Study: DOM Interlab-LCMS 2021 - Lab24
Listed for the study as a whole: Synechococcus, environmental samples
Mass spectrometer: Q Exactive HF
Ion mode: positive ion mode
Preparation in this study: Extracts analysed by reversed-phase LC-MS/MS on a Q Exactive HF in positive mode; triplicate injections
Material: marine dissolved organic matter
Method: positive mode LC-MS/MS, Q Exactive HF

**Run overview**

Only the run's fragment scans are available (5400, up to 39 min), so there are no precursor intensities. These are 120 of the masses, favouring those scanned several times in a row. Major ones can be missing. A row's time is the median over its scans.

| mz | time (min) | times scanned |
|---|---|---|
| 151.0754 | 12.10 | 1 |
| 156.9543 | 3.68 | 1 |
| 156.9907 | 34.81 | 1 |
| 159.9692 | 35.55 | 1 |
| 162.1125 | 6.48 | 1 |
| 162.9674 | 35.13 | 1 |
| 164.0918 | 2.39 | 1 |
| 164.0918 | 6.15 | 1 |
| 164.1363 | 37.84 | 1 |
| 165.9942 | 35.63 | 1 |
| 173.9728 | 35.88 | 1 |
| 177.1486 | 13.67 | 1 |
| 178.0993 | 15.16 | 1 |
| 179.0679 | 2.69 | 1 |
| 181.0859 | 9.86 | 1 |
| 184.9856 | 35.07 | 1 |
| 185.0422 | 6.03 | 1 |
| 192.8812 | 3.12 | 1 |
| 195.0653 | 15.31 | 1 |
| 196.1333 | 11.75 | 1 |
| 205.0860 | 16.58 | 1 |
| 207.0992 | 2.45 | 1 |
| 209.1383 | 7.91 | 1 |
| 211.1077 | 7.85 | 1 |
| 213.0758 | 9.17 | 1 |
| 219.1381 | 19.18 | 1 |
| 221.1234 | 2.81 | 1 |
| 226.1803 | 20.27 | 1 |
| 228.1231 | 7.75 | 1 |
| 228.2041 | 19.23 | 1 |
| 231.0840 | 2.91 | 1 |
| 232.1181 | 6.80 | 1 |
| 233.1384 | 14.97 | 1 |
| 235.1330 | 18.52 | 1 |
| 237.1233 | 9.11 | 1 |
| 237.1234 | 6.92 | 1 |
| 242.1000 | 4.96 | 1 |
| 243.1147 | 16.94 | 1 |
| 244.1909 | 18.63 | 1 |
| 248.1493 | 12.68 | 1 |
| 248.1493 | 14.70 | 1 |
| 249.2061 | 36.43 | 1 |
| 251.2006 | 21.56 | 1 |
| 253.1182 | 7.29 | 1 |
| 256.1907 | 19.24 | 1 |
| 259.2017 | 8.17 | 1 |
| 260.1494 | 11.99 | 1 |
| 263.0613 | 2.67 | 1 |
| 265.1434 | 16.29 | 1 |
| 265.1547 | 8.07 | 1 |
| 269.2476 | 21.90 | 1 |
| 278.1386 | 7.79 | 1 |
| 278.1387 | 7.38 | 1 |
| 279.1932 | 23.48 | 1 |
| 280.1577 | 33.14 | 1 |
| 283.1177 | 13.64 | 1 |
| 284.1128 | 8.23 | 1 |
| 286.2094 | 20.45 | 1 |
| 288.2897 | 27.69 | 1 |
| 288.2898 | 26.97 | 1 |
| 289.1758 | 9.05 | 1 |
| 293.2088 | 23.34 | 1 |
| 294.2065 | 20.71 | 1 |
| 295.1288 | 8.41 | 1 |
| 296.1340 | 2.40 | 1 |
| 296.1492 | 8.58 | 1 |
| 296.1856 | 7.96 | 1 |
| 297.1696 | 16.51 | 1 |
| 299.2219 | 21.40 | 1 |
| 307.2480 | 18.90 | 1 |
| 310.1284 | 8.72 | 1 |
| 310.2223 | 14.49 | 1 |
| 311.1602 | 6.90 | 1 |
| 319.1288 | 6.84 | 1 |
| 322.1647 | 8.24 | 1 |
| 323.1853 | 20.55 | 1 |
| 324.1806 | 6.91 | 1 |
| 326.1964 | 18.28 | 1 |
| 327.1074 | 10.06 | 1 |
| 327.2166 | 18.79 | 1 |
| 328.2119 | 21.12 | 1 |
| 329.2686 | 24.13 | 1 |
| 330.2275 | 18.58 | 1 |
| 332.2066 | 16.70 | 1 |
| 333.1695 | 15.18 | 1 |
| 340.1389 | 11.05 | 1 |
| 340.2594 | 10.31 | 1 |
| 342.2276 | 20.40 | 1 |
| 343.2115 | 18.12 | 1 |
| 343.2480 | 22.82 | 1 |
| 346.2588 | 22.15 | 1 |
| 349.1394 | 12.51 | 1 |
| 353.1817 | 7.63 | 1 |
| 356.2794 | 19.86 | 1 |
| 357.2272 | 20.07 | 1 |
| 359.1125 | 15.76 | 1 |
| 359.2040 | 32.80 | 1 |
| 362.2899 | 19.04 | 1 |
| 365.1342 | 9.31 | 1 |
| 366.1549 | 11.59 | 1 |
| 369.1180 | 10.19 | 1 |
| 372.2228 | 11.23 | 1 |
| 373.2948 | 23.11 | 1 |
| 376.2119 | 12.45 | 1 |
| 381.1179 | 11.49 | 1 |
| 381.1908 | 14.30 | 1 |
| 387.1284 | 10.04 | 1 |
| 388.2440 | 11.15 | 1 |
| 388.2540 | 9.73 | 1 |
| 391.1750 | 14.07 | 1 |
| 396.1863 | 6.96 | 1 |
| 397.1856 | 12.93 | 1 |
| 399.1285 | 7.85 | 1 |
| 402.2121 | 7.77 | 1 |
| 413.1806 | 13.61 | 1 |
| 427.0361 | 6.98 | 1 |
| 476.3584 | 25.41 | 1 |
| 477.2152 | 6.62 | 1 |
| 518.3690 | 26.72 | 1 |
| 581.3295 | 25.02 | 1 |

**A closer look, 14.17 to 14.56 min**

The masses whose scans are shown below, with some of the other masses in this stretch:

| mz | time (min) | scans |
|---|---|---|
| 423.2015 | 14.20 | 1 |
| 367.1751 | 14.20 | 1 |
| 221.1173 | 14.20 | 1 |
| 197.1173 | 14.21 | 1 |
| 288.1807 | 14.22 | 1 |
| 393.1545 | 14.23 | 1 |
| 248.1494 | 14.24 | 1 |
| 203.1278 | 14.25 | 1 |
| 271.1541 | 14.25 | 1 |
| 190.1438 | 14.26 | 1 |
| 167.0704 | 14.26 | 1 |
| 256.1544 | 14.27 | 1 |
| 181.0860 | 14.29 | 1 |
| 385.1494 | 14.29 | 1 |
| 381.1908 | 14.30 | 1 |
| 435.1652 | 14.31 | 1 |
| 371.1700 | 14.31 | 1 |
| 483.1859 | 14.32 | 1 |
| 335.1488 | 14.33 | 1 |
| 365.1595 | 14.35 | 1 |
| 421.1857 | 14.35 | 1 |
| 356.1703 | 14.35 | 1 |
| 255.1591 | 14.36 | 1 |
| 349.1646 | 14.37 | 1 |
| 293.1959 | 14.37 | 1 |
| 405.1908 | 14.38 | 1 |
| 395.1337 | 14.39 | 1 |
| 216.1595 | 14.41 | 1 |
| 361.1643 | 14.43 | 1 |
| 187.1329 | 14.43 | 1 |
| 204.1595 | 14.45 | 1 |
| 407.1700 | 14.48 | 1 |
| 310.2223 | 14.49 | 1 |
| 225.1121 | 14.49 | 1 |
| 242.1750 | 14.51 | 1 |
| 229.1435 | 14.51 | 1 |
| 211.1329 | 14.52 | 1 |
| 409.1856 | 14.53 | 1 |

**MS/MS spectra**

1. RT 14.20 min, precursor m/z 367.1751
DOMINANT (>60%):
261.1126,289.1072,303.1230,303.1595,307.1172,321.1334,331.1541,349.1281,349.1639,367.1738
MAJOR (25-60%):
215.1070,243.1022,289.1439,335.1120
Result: C19H27O7+; most likely C19H26O7 as [M+H]+. No structure assigned. Confidence 0.83.
Assigned peaks: m/z 215.1070 C14H15O2+ (C5H12O5 lost) | m/z 261.1126 C15H17O4+ (C4H10O3 lost) | m/z 289.1072 C16H17O5+ | m/z 289.1439 C17H21O4+ (C2H6O3 lost) | m/z 303.1230 C17H19O5+ | m/z 303.1595 C18H23O4+ (CH2O2 + H2O lost) | m/z 307.1172 C16H19O6+ (C3H8O lost) | m/z 321.1334 C17H21O6+ (C2H6O lost) | m/z 331.1541 C19H23O5+ (2 H2O lost) | m/z 349.1639 C19H25O6+ (H2O lost) | m/z 367.1738 C19H27O7+ precursor

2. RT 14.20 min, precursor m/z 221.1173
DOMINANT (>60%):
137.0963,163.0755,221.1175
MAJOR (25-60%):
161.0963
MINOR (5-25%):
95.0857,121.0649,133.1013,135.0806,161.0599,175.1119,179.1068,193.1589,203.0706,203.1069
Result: Composition C13H17O3+; not identified further. Confidence 1.00.
Assigned peaks: m/z 95.0857 C7H11+ (C6H6O3 lost) | m/z 121.0649 C8H9O+ (C5H8O2 lost) | m/z 133.1013 C10H13+ (C3H4O3 lost) | m/z 135.0806 C9H11O+ (C4H6O2 lost) | m/z 137.0963 C9H13O+ (C4H4O2 lost) | m/z 161.0599 C10H9O2+ (C3H8O lost) | m/z 161.0963 C11H13O+ (C2H4O2 lost) | m/z 163.0755 C10H11O2+ (C3H6O lost) | m/z 175.1119 C12H15O+ (CH2O2 lost) | m/z 179.1068 C11H15O2+ (C2H2O lost) | m/z 203.1069 C13H15O2+ (H2O lost) | m/z 221.1175 C13H17O3+ precursor

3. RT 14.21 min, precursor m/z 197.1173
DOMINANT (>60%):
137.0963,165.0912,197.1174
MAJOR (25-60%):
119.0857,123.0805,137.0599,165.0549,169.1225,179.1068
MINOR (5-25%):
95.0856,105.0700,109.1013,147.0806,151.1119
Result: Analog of Methyl jasmonate (CCC=CCC1C(=O)CCC1CC(=O)OC); mass difference -28.0313, -C2H4. So [M+H]+ of C11H16O3. The formula is firmer than the structure.
Assigned peaks: m/z 95.0856 C7H11+ (C4H6O3 lost) | m/z 105.0700 C8H9+ (C3H8O3 lost) | m/z 109.1013 C8H13+ (C3H4O3 lost) | m/z 119.0857 C9H11+ (C2H6O3 lost) | m/z 123.0805 C8H11O+ (C3H6O2 lost) | m/z 137.0599 C8H9O2+ (C3H8O lost) | m/z 137.0963 C9H13O+ (C2H4O2 lost) | m/z 147.0806 C10H11O+ | m/z 151.1119 C10H15O+ (CH2O2 lost) | m/z 165.0912 C10H13O2+ (CH4O lost) | m/z 179.1068 C11H15O2+ (H2O lost) | m/z 197.1174 C11H17O3+ precursor

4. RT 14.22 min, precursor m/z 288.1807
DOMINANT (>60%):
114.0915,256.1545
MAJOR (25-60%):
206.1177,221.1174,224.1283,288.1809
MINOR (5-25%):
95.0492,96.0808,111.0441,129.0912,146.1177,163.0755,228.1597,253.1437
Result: Composition C14H26NO5+; not identified further. Confidence 1.00. Likely class: Fatty Acyls.
Assigned peaks: m/z 95.0492 C6H7O+ (C8H19NO4 lost) | m/z 96.0808 C6H10N+ (C8H16O5 lost) | m/z 111.0441 C6H7O2+ (C8H19NO3 lost) | m/z 114.0915 C6H12NO+ (C8H14O4 lost) | m/z 129.0912 C7H13O2+ (C7H13NO3 lost) | m/z 146.1177 C7H16NO2+ (C7H10O3 lost) | m/z 206.1177 C12H16NO2+ | m/z 221.1174 C13H17O3+ | m/z 224.1283 C12H18NO3+ | m/z 228.1597 C12H22NO3+ (C2H4O2 lost) | m/z 253.1437 C14H21O4+ (H2O + NH3 lost) | m/z 256.1545 C13H22NO4+ (CH4O lost) | m/z 288.1809 C14H26NO5+ precursor

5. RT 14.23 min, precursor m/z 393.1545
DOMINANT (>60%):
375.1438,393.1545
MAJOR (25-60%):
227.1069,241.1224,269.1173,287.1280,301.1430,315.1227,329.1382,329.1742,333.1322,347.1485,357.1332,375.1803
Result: C20H25O8+; most likely C20H24O8 as [M+H]+. No structure assigned. Confidence 0.90.
Assigned peaks: m/z 227.1069 C15H15O2+ (C5H10O6 lost) | m/z 241.1224 C16H17O2+ (C4H8O6 lost) | m/z 269.1173 C17H17O3+ (C3H8O5 lost) | m/z 287.1280 C17H19O4+ (C3H6O4 lost) | m/z 301.1430 C18H21O4+ (C2H4O4 lost) | m/z 315.1227 C18H19O5+ (C2H6O3 lost) | m/z 329.1382 C19H21O5+ (CH2O2 + H2O lost) | m/z 347.1485 C19H23O6+ (CH2O2 lost) | m/z 357.1332 C20H21O6+ (2 H2O lost) | m/z 375.1438 C20H23O7+ (H2O lost) | m/z 393.1545 C20H25O8+ precursor

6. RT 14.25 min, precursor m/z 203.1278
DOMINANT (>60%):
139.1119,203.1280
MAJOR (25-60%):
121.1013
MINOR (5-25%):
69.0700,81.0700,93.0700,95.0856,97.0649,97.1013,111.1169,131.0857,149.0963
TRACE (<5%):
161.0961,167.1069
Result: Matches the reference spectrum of Sebacic acid. Formula C10H18O4, ion [M+H]+, structure O=C(O)CCCCCCCCC(=O)O. Class: Lipids and lipid-like molecules / Fatty Acyls.
Assigned peaks: m/z 69.0700 C5H9+ (C5H10O4 lost) | m/z 81.0700 C6H9+ (C4H10O4 lost) | m/z 93.0700 C7H9+ | m/z 95.0856 C7H11+ (C3H8O4 lost) | m/z 97.0649 C6H9O+ (C4H10O3 lost) | m/z 97.1013 C7H13+ (C3H6O4 lost) | m/z 111.1169 C8H15+ (C2H4O4 lost) | m/z 121.1013 C9H13+ | m/z 131.0857 C10H11+ | m/z 139.1119 C9H15O+ (CH2O2 + H2O lost) | m/z 149.0963 C10H13O+ (3 H2O lost) | m/z 203.1280 C10H19O4+ precursor

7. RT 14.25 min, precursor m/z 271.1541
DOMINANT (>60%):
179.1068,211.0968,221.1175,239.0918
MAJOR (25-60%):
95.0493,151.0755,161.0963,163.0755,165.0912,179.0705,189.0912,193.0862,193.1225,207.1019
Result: C14H23O5+; most likely C14H22O5 as [M+H]+. No structure assigned. Confidence 0.91.
Assigned peaks: m/z 95.0493 C6H7O+ (C8H16O4 lost) | m/z 151.0755 C9H11O2+ (C5H12O3 lost) | m/z 161.0963 C11H13O+ | m/z 165.0912 C10H13O2+ (C4H10O3 lost) | m/z 179.1068 C11H15O2+ (C3H8O3 lost) | m/z 189.0912 C12H13O2+ | m/z 193.0862 C11H13O3+ | m/z 193.1225 C12H17O2+ (C2H6O3 lost) | m/z 207.1019 C12H15O3+ | m/z 211.0968 C11H15O4+ (C3H8O lost) | m/z 221.1175 C13H17O3+

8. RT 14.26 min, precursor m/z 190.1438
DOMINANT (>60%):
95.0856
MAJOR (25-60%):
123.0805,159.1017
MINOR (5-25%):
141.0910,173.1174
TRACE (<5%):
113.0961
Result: Composition C9H20NO3+; not identified further. Confidence 1.00.
Assigned peaks: m/z 95.0856 C7H11+ | m/z 113.0961 C7H13O+ (C2H7NO2 lost) | m/z 123.0805 C8H11O+ | m/z 141.0910 C8H13O2+ | m/z 159.1017 C8H15O3+ (CH5N lost) | m/z 173.1174 C9H17O3+ (NH3 lost)

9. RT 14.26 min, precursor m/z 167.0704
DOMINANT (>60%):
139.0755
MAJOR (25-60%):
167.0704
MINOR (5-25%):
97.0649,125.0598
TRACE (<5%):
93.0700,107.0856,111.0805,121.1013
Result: Composition C9H11O3+; not identified further. Confidence 1.00.
Assigned peaks: m/z 97.0649 C6H9O+ (C3H2O2 lost) | m/z 125.0598 C7H9O2+ (C2H2O lost) | m/z 139.0755 C8H11O2+ (CO lost) | m/z 167.0704 C9H11O3+ precursor

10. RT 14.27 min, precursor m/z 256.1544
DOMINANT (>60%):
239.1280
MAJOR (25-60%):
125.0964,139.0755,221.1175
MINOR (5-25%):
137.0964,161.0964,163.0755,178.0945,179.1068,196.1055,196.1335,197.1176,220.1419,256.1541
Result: Composition C13H22NO4+; not identified further. Confidence 1.00.
Assigned peaks: m/z 125.0964 C8H13O+ (C5H9NO3 lost) | m/z 137.0964 C9H13O+ (C4H9NO3 lost) | m/z 139.0755 C8H11O2+ (C5H11NO2 lost) | m/z 161.0964 C11H13O+ | m/z 163.0755 C10H11O2+ | m/z 179.1068 C11H15O2+ (C2H7NO2 lost) | m/z 196.1335 C11H18NO2+ (C2H4O2 lost) | m/z 197.1176 C11H17O3+ (C2H5NO lost) | m/z 221.1175 C13H17O3+ (H2O + NH3 lost) | m/z 239.1280 C13H19O4+ (NH3 lost) | m/z 256.1541 C13H22NO4+ precursor

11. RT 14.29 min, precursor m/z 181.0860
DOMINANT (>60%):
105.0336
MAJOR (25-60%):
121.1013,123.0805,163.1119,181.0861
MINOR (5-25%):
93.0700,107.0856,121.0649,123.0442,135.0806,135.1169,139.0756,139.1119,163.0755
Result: Composition C10H13O3+; not identified further. Confidence 1.00.
Assigned peaks: m/z 93.0700 C7H9+ (C3H4O3 lost) | m/z 105.0336 C7H5O+ (C3H8O2 lost) | m/z 107.0856 C8H11+ (C2H2O3 lost) | m/z 121.0649 C8H9O+ (C2H4O2 lost) | m/z 123.0442 C7H7O2+ (C3H6O lost) | m/z 123.0805 C8H11O+ (C2H2O2 lost) | m/z 135.0806 C9H11O+ (CH2O2 lost) | m/z 139.0756 C8H11O2+ (C2H2O lost) | m/z 163.0755 C10H11O2+ (H2O lost) | m/z 181.0861 C10H13O3+ precursor

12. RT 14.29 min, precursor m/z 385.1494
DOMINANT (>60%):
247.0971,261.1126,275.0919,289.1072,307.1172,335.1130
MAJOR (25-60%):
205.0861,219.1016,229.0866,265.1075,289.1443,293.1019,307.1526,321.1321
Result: C18H25O9+; most likely C18H24O9 as [M+H]+. No structure assigned. Confidence 0.95.
Assigned peaks: m/z 205.0861 C12H13O3+ (C6H12O6 lost) | m/z 219.1016 C13H15O3+ (C5H10O6 lost) | m/z 247.0971 C14H15O4+ (C4H10O5 lost) | m/z 261.1126 C15H17O4+ (C3H8O5 lost) | m/z 265.1075 C14H17O5+ (C4H8O4 lost) | m/z 275.0919 C15H15O5+ | m/z 289.1072 C16H17O5+ | m/z 289.1443 C17H21O4+ (CH4O5 lost) | m/z 293.1019 C15H17O6+ (C3H8O3 lost) | m/z 307.1172 C16H19O6+ (C2H6O3 lost) | m/z 335.1130 C17H19O7+

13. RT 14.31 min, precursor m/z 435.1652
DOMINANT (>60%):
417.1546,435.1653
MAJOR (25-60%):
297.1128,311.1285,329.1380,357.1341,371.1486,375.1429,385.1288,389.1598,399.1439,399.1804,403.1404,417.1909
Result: Composition C22H27O9+; not identified further. Confidence 0.99.
Assigned peaks: m/z 297.1128 C18H17O4+ (C4H10O5 lost) | m/z 311.1285 C19H19O4+ (C3H8O5 lost) | m/z 329.1380 C19H21O5+ (C3H6O4 lost) | m/z 357.1341 C20H21O6+ (C2H6O3 lost) | m/z 371.1486 C21H23O6+ (CH2O2 + H2O lost) | m/z 385.1288 C21H21O7+ | m/z 389.1598 C21H25O7+ (CH2O2 lost) | m/z 399.1439 C22H23O7+ (2 H2O lost) | m/z 417.1546 C22H25O8+ (H2O lost) | m/z 435.1653 C22H27O9+ precursor

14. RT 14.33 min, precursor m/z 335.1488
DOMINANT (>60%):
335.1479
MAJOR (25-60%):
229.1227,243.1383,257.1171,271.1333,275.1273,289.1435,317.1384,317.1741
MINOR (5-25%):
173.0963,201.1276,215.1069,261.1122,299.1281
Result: Composition C18H23O6+; not identified further. Confidence 1.00.
Assigned peaks: m/z 173.0963 C12H13O+ (C6H10O5 lost) | m/z 201.1276 C14H17O+ (C4H6O5 lost) | m/z 215.1069 C14H15O2+ (C4H8O4 lost) | m/z 229.1227 C15H17O2+ (C3H6O4 lost) | m/z 243.1383 C16H19O2+ (C2H4O4 lost) | m/z 257.1171 C16H17O3+ (C2H6O3 lost) | m/z 261.1122 C15H17O4+ (C3H6O2 lost) | m/z 271.1333 C17H19O3+ (CH2O2 + H2O lost) | m/z 275.1273 C16H19O4+ (C2H4O2 lost) | m/z 289.1435 C17H21O4+ (CH2O2 lost) | m/z 299.1281 C18H19O4+ (2 H2O lost) | m/z 317.1384 C18H21O5+ (H2O lost) | m/z 335.1479 C18H23O6+ precursor

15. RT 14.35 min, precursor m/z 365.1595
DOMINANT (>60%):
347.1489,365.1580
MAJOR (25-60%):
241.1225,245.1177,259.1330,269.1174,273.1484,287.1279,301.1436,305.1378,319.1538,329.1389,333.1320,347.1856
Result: C19H25O7+; most likely C19H24O7 as [M+H]+. No structure assigned. Confidence 0.95.
Assigned peaks: m/z 241.1225 C16H17O2+ (C3H8O5 lost) | m/z 245.1177 C15H17O3+ (C4H8O4 lost) | m/z 259.1330 C16H19O3+ (C3H6O4 lost) | m/z 269.1174 C17H17O3+ | m/z 273.1484 C17H21O3+ (C2H4O4 lost) | m/z 287.1279 C17H19O4+ (C2H6O3 lost) | m/z 301.1436 C18H21O4+ (CH2O2 + H2O lost) | m/z 305.1378 C17H21O5+ (C2H4O2 lost) | m/z 319.1538 C18H23O5+ (CH2O2 lost) | m/z 329.1389 C19H21O5+ (2 H2O lost) | m/z 347.1489 C19H23O6+ (H2O lost) | m/z 365.1580 C19H25O7+ precursor

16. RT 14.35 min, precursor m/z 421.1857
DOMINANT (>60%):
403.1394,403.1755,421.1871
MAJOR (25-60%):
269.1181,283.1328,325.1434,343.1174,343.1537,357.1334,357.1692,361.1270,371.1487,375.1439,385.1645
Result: C22H29O8+; most likely C22H28O8 as [M+H]+. No structure assigned. Confidence 0.90.
Assigned peaks: m/z 269.1181 C17H17O3+ (C5H12O5 lost) | m/z 283.1328 C18H19O3+ (C4H10O5 lost) | m/z 325.1434 C20H21O4+ | m/z 343.1174 C19H19O6+ | m/z 343.1537 C20H23O5+ (C2H6O3 lost) | m/z 357.1334 C20H21O6+ | m/z 357.1692 C21H25O5+ (CH2O2 + H2O lost) | m/z 371.1487 C21H23O6+ | m/z 375.1439 C20H23O7+ (C2H6O lost) | m/z 385.1645 C22H25O6+ (2 H2O lost) | m/z 403.1755 C22H27O7+ (H2O lost) | m/z 421.1871 C22H29O8+ precursor

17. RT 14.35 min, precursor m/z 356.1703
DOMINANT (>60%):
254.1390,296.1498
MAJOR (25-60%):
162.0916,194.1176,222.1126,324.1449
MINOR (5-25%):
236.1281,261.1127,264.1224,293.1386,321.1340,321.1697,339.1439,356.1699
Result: Composition C17H26NO7+; not identified further. Confidence 1.00.
Assigned peaks: m/z 162.0916 C10H12NO+ (C7H14O6 lost) | m/z 194.1176 C11H16NO2+ (C6H10O5 lost) | m/z 222.1126 C12H16NO3+ (C5H10O4 lost) | m/z 236.1281 C13H18NO3+ (C4H8O4 lost) | m/z 254.1390 C13H20NO4+ (C4H6O3 lost) | m/z 261.1127 C15H17O4+ | m/z 264.1224 C14H18NO4+ (C3H8O3 lost) | m/z 293.1386 C16H21O5+ (CH5NO2 lost) | m/z 296.1498 C15H22NO5+ (C2H4O2 lost) | m/z 321.1340 C17H21O6+ (H2O + NH3 lost) | m/z 324.1449 C16H22NO6+ (CH4O lost) | m/z 339.1439 C17H23O7+ (NH3 lost) | m/z 356.1699 C17H26NO7+ precursor

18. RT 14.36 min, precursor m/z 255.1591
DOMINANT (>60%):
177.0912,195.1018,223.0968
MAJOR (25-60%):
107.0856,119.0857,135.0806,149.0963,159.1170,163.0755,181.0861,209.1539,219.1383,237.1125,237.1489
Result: C14H23O4+; most likely C14H22O4 as [M+H]+. No structure assigned. Confidence 0.95.
Assigned peaks: m/z 107.0856 C8H11+ (C6H12O4 lost) | m/z 119.0857 C9H11+ (C5H12O4 lost) | m/z 135.0806 C9H11O+ (C5H12O3 lost) | m/z 149.0963 C10H13O+ (C4H10O3 lost) | m/z 159.1170 C12H15+ | m/z 177.0912 C11H13O2+ | m/z 181.0861 C10H13O3+ (C4H10O lost) | m/z 195.1018 C11H15O3+ (C3H8O lost) | m/z 209.1539 C13H21O2+ (CH2O2 lost) | m/z 219.1383 C14H19O2+ (2 H2O lost) | m/z 237.1489 C14H21O3+ (H2O lost)

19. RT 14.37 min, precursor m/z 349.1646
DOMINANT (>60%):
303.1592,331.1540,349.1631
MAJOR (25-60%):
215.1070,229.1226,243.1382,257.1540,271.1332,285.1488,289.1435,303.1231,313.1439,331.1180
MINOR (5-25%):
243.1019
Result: Composition C19H25O6+; not identified further. Confidence 1.00.
Assigned peaks: m/z 215.1070 C14H15O2+ (C5H10O4 lost) | m/z 229.1226 C15H17O2+ (C4H8O4 lost) | m/z 243.1019 C15H15O3+ (C4H10O3 lost) | m/z 243.1382 C16H19O2+ (C3H6O4 lost) | m/z 257.1540 C17H21O2+ (C2H4O4 lost) | m/z 271.1332 C17H19O3+ (C2H6O3 lost) | m/z 285.1488 C18H21O3+ (CH2O2 + H2O lost) | m/z 289.1435 C17H21O4+ (C2H4O2 lost) | m/z 303.1231 C17H19O5+ (C2H6O lost) | m/z 303.1592 C18H23O4+ (CH2O2 lost) | m/z 313.1439 C19H21O4+ (2 H2O lost) | m/z 331.1540 C19H23O5+ (H2O lost) | m/z 349.1631 C19H25O6+ precursor

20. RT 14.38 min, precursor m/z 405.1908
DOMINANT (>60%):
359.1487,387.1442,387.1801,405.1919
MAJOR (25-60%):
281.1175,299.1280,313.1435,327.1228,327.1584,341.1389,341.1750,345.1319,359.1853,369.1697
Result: C22H29O7+; most likely C22H28O7 as [M+H]+. No structure assigned. Confidence 0.83.
Assigned peaks: m/z 299.1280 C18H19O4+ (C4H10O3 lost) | m/z 313.1435 C19H21O4+ (C3H8O3 lost) | m/z 327.1228 C19H19O5+ | m/z 341.1389 C20H21O5+ | m/z 341.1750 C21H25O4+ (CH2O2 + H2O lost) | m/z 359.1487 C20H23O6+ (C2H6O lost) | m/z 359.1853 C21H27O5+ (CH2O2 lost) | m/z 369.1697 C22H25O5+ (2 H2O lost) | m/z 387.1801 C22H27O6+ (H2O lost) | m/z 405.1919 C22H29O7+ precursor

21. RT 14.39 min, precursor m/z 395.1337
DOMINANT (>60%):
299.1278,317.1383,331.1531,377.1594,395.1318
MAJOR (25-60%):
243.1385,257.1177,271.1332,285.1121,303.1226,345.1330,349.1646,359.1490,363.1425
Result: C19H23O9+; most likely C19H22O9 as [M+H]+. No structure assigned. Confidence 0.85.
Assigned peaks: m/z 243.1385 C16H19O2+ (C3H4O7 lost) | m/z 257.1177 C16H17O3+ (C3H6O6 lost) | m/z 271.1332 C17H19O3+ (C2H4O6 lost) | m/z 285.1121 C17H17O4+ (C2H6O5 lost) | m/z 299.1278 C18H19O4+ (CH4O5 lost) | m/z 303.1226 C17H19O5+ (C2H4O4 lost) | m/z 317.1383 C18H21O5+ (CH2O4 lost) | m/z 395.1318 C19H23O9+ precursor

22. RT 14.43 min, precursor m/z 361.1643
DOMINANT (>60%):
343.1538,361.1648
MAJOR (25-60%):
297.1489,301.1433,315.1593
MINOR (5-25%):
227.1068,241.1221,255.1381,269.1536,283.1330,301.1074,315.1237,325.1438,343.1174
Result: Composition C20H25O6+; not identified further. Confidence 1.00.
Assigned peaks: m/z 227.1068 C15H15O2+ (C5H10O4 lost) | m/z 241.1221 C16H17O2+ (C4H8O4 lost) | m/z 255.1381 C17H19O2+ (C3H6O4 lost) | m/z 269.1536 C18H21O2+ (C2H4O4 lost) | m/z 283.1330 C18H19O3+ (C2H6O3 lost) | m/z 297.1489 C19H21O3+ (CH2O2 + H2O lost) | m/z 301.1074 C17H17O5+ (C3H8O lost) | m/z 301.1433 C18H21O4+ (C2H4O2 lost) | m/z 315.1237 C18H19O5+ (C2H6O lost) | m/z 315.1593 C19H23O4+ (CH2O2 lost) | m/z 325.1438 C20H21O4+ (2 H2O lost) | m/z 343.1538 C20H23O5+ (H2O lost) | m/z 361.1648 C20H25O6+ precursor

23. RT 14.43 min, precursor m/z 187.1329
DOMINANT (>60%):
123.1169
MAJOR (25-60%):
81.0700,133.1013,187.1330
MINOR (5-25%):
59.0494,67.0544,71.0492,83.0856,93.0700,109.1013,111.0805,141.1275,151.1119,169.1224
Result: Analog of 3-hydroxy-8-undecenoic acid (CCC=CCCCCC(O)CC(=O)O); mass difference -14.0157, -CH2. Likely C10H18O3, observed as [M+H]+. Most simply one CH2 fewer (demethylated form or lower homolog), position undetermined. The link is tentative.
Assigned peaks: m/z 59.0494 C3H7O+ (C7H12O2 lost) | m/z 67.0544 C5H7+ (C5H12O3 lost) | m/z 71.0492 C4H7O+ (C6H12O2 lost) | m/z 81.0700 C6H9+ (C4H10O3 lost) | m/z 83.0856 C6H11+ (C4H8O3 lost) | m/z 93.0700 C7H9+ | m/z 109.1013 C8H13+ (C2H6O3 lost) | m/z 123.1169 C9H15+ (CH2O2 + H2O lost) | m/z 133.1013 C10H13+ (3 H2O lost) | m/z 141.1275 C9H17O+ (CH2O2 lost) | m/z 151.1119 C10H15O+ (2 H2O lost) | m/z 169.1224 C10H17O2+ (H2O lost) | m/z 187.1330 C10H19O3+ precursor

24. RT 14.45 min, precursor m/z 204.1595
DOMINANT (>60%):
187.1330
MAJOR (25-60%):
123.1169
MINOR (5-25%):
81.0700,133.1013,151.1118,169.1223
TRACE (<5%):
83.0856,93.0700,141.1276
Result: Composition C10H22NO3+; not identified further. Confidence 1.00.
Assigned peaks: m/z 81.0700 C6H9+ | m/z 83.0856 C6H11+ (C4H11NO3 lost) | m/z 123.1169 C9H15+ | m/z 133.1013 C10H13+ | m/z 141.1276 C9H17O+ (CH5NO2 lost) | m/z 151.1118 C10H15O+ (2 H2O + NH3 lost) | m/z 169.1223 C10H17O2+ (H2O + NH3 lost) | m/z 187.1330 C10H19O3+ (NH3 lost)

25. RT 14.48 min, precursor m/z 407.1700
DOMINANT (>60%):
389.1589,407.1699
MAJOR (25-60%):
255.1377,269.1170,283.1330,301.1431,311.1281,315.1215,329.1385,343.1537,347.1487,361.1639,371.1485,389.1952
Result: C21H27O8+; most likely C21H26O8 as [M+H]+. No structure assigned. Confidence 0.84.
Assigned peaks: m/z 255.1377 C17H19O2+ (C4H8O6 lost) | m/z 269.1170 C17H17O3+ (C4H10O5 lost) | m/z 283.1330 C18H19O3+ (C3H8O5 lost) | m/z 301.1431 C18H21O4+ (C3H6O4 lost) | m/z 311.1281 C19H19O4+ | m/z 329.1385 C19H21O5+ (C2H6O3 lost) | m/z 343.1537 C20H23O5+ (CH2O2 + H2O lost) | m/z 347.1487 C19H23O6+ (C2H4O2 lost) | m/z 361.1639 C20H25O6+ (CH2O2 lost) | m/z 371.1485 C21H23O6+ (2 H2O lost) | m/z 389.1589 C21H25O7+ (H2O lost) | m/z 407.1699 C21H27O8+ precursor

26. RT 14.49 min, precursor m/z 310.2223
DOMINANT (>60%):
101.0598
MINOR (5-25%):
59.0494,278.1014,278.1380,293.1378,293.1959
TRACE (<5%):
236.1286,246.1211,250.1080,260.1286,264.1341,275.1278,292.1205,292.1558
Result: C14H32NO6+; most likely C14H28O6 as [M+NH4]+. No structure assigned. Confidence 0.99.
Assigned peaks: m/z 59.0494 C3H7O+ | m/z 101.0598 C5H9O2+ | m/z 293.1959 C14H29O6+ (NH3 lost)

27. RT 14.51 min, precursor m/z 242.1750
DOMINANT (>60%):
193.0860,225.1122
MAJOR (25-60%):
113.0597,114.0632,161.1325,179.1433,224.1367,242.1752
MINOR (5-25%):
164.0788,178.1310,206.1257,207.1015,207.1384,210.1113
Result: Ion formula probably C13H24NO3+.

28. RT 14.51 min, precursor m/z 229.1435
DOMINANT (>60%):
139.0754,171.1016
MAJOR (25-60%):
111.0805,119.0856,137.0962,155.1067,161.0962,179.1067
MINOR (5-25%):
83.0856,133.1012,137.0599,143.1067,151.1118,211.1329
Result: Composition C12H21O4+; not identified further. Confidence 1.00.
Assigned peaks: m/z 83.0856 C6H11+ (C6H10O4 lost) | m/z 111.0805 C7H11O+ (C5H10O3 lost) | m/z 119.0856 C9H11+ | m/z 133.1012 C10H13+ | m/z 137.0962 C9H13O+ (C3H8O3 lost) | m/z 139.0754 C8H11O2+ (C4H10O2 lost) | m/z 143.1067 C8H15O2+ (C4H6O2 lost) | m/z 151.1118 C10H15O+ (C2H6O3 lost) | m/z 155.1067 C9H15O2+ (C3H6O2 lost) | m/z 161.0962 C11H13O+ | m/z 171.1016 C9H15O3+ (C3H6O lost) | m/z 179.1067 C11H15O2+ | m/z 211.1329 C12H19O3+ (H2O lost)

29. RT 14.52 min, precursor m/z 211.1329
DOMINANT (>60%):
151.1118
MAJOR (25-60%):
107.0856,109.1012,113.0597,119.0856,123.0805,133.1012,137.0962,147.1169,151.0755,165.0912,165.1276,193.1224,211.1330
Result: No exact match. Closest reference: Methyl jasmonate, CCC=CCC1C(=O)CCC1CC(=O)OC ([M+H]+ 225.1485), shifted by -14.0157 (-CH2). That gives C12H18O3 ([M+H]+). The formula is firmer than the structure.
Assigned peaks: m/z 107.0856 C8H11+ (C4H8O3 lost) | m/z 109.1012 C8H13+ (C4H6O3 lost) | m/z 119.0856 C9H11+ (C3H8O3 lost) | m/z 123.0805 C8H11O+ (C4H8O2 lost) | m/z 133.1012 C10H13+ (C2H6O3 lost) | m/z 137.0962 C9H13O+ (C3H6O2 lost) | m/z 147.1169 C11H15+ (CH2O2 + H2O lost) | m/z 151.0755 C9H11O2+ (C3H8O lost) | m/z 151.1118 C10H15O+ (C2H4O2 lost) | m/z 165.0912 C10H13O2+ (C2H6O lost) | m/z 165.1276 C11H17O+ (CH2O2 lost) | m/z 193.1224 C12H17O2+ (H2O lost) | m/z 211.1330 C12H19O3+ precursor

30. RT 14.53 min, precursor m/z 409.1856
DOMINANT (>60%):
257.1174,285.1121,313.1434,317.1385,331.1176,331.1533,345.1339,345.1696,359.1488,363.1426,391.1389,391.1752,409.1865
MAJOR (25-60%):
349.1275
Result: C21H29O8+; most likely C21H28O8 as [M+H]+. No structure assigned. Confidence 0.88.
Assigned peaks: m/z 257.1174 C16H17O3+ (C5H12O5 lost) | m/z 313.1434 C19H21O4+ | m/z 317.1385 C18H21O5+ (C3H8O3 lost) | m/z 331.1176 C18H19O6+ | m/z 345.1339 C19H21O6+ | m/z 345.1696 C20H25O5+ (CH2O2 + H2O lost) | m/z 349.1275 C18H21O7+ (C3H8O lost) | m/z 359.1488 C20H23O6+ | m/z 391.1752 C21H27O7+ (H2O lost) | m/z 409.1865 C21H29O8+ precursor

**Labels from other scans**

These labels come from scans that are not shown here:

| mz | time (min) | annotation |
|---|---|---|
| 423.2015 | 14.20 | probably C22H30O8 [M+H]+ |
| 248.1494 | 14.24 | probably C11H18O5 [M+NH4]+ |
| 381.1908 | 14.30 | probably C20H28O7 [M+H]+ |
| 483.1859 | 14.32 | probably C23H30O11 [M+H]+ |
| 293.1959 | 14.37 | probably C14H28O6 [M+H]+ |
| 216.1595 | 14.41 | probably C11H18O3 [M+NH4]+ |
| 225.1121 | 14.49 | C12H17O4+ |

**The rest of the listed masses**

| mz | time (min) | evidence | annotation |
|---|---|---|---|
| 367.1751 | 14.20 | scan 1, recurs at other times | probably C19H26O7 [M+H]+ (perhaps background, or a peak's tail) |
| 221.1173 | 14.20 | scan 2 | C13H17O3+ |
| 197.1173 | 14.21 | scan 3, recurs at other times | probably C11H16O3 [M+H]+ (perhaps background, or a peak's tail) |
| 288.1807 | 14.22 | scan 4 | C14H26NO5+ |
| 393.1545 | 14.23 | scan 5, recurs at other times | probably C20H24O8 [M+H]+ (perhaps background, or a peak's tail) |
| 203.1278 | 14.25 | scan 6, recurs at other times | putatively Sebacic acid, C10H18O4 [M+H]+ (perhaps background, or a peak's tail) |
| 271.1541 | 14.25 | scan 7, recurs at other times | probably C14H22O5 [M+H]+ (perhaps background, or a peak's tail) |
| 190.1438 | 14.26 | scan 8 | C9H20NO3+ |
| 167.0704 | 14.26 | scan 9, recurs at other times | C9H11O3+ (perhaps background, or a peak's tail) |
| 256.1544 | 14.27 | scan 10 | C13H22NO4+ |
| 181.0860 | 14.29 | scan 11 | C10H13O3+ |
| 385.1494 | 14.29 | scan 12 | probably C18H24O9 [M+H]+ |
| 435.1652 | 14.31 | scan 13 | C22H27O9+ |
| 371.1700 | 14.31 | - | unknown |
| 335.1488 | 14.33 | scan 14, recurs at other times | C18H23O6+ (perhaps background, or a peak's tail) |
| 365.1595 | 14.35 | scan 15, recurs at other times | probably C19H24O7 [M+H]+ (perhaps background, or a peak's tail) |
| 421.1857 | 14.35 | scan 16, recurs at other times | probably C22H28O8 [M+H]+ (perhaps background, or a peak's tail) |
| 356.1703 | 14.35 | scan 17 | C17H26NO7+ |
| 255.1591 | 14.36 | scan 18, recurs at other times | probably C14H22O4 [M+H]+ (perhaps background, or a peak's tail) |
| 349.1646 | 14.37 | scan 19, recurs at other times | C19H25O6+ (perhaps background, or a peak's tail) |
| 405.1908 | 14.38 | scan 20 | probably C22H28O7 [M+H]+ |
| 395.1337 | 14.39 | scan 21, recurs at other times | probably C19H22O9 [M+H]+ (perhaps background, or a peak's tail) |
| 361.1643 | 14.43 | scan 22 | C20H25O6+ |
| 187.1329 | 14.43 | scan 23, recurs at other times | probably C10H18O3 [M+H]+ (perhaps background, or a peak's tail) |
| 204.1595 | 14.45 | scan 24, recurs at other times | C10H22NO3+ (perhaps background, or a peak's tail) |
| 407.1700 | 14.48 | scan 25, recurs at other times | probably C21H26O8 [M+H]+ (perhaps background, or a peak's tail) |
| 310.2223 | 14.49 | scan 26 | probably C14H28O6 [M+NH4]+ |
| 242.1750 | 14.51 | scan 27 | tentatively C13H24NO3+ |
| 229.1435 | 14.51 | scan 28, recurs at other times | C12H21O4+ (perhaps background, or a peak's tail) |
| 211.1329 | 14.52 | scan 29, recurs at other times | probably C12H18O3 [M+H]+ (perhaps background, or a peak's tail) |
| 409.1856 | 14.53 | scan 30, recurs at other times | probably C21H28O8 [M+H]+ (perhaps background, or a peak's tail) |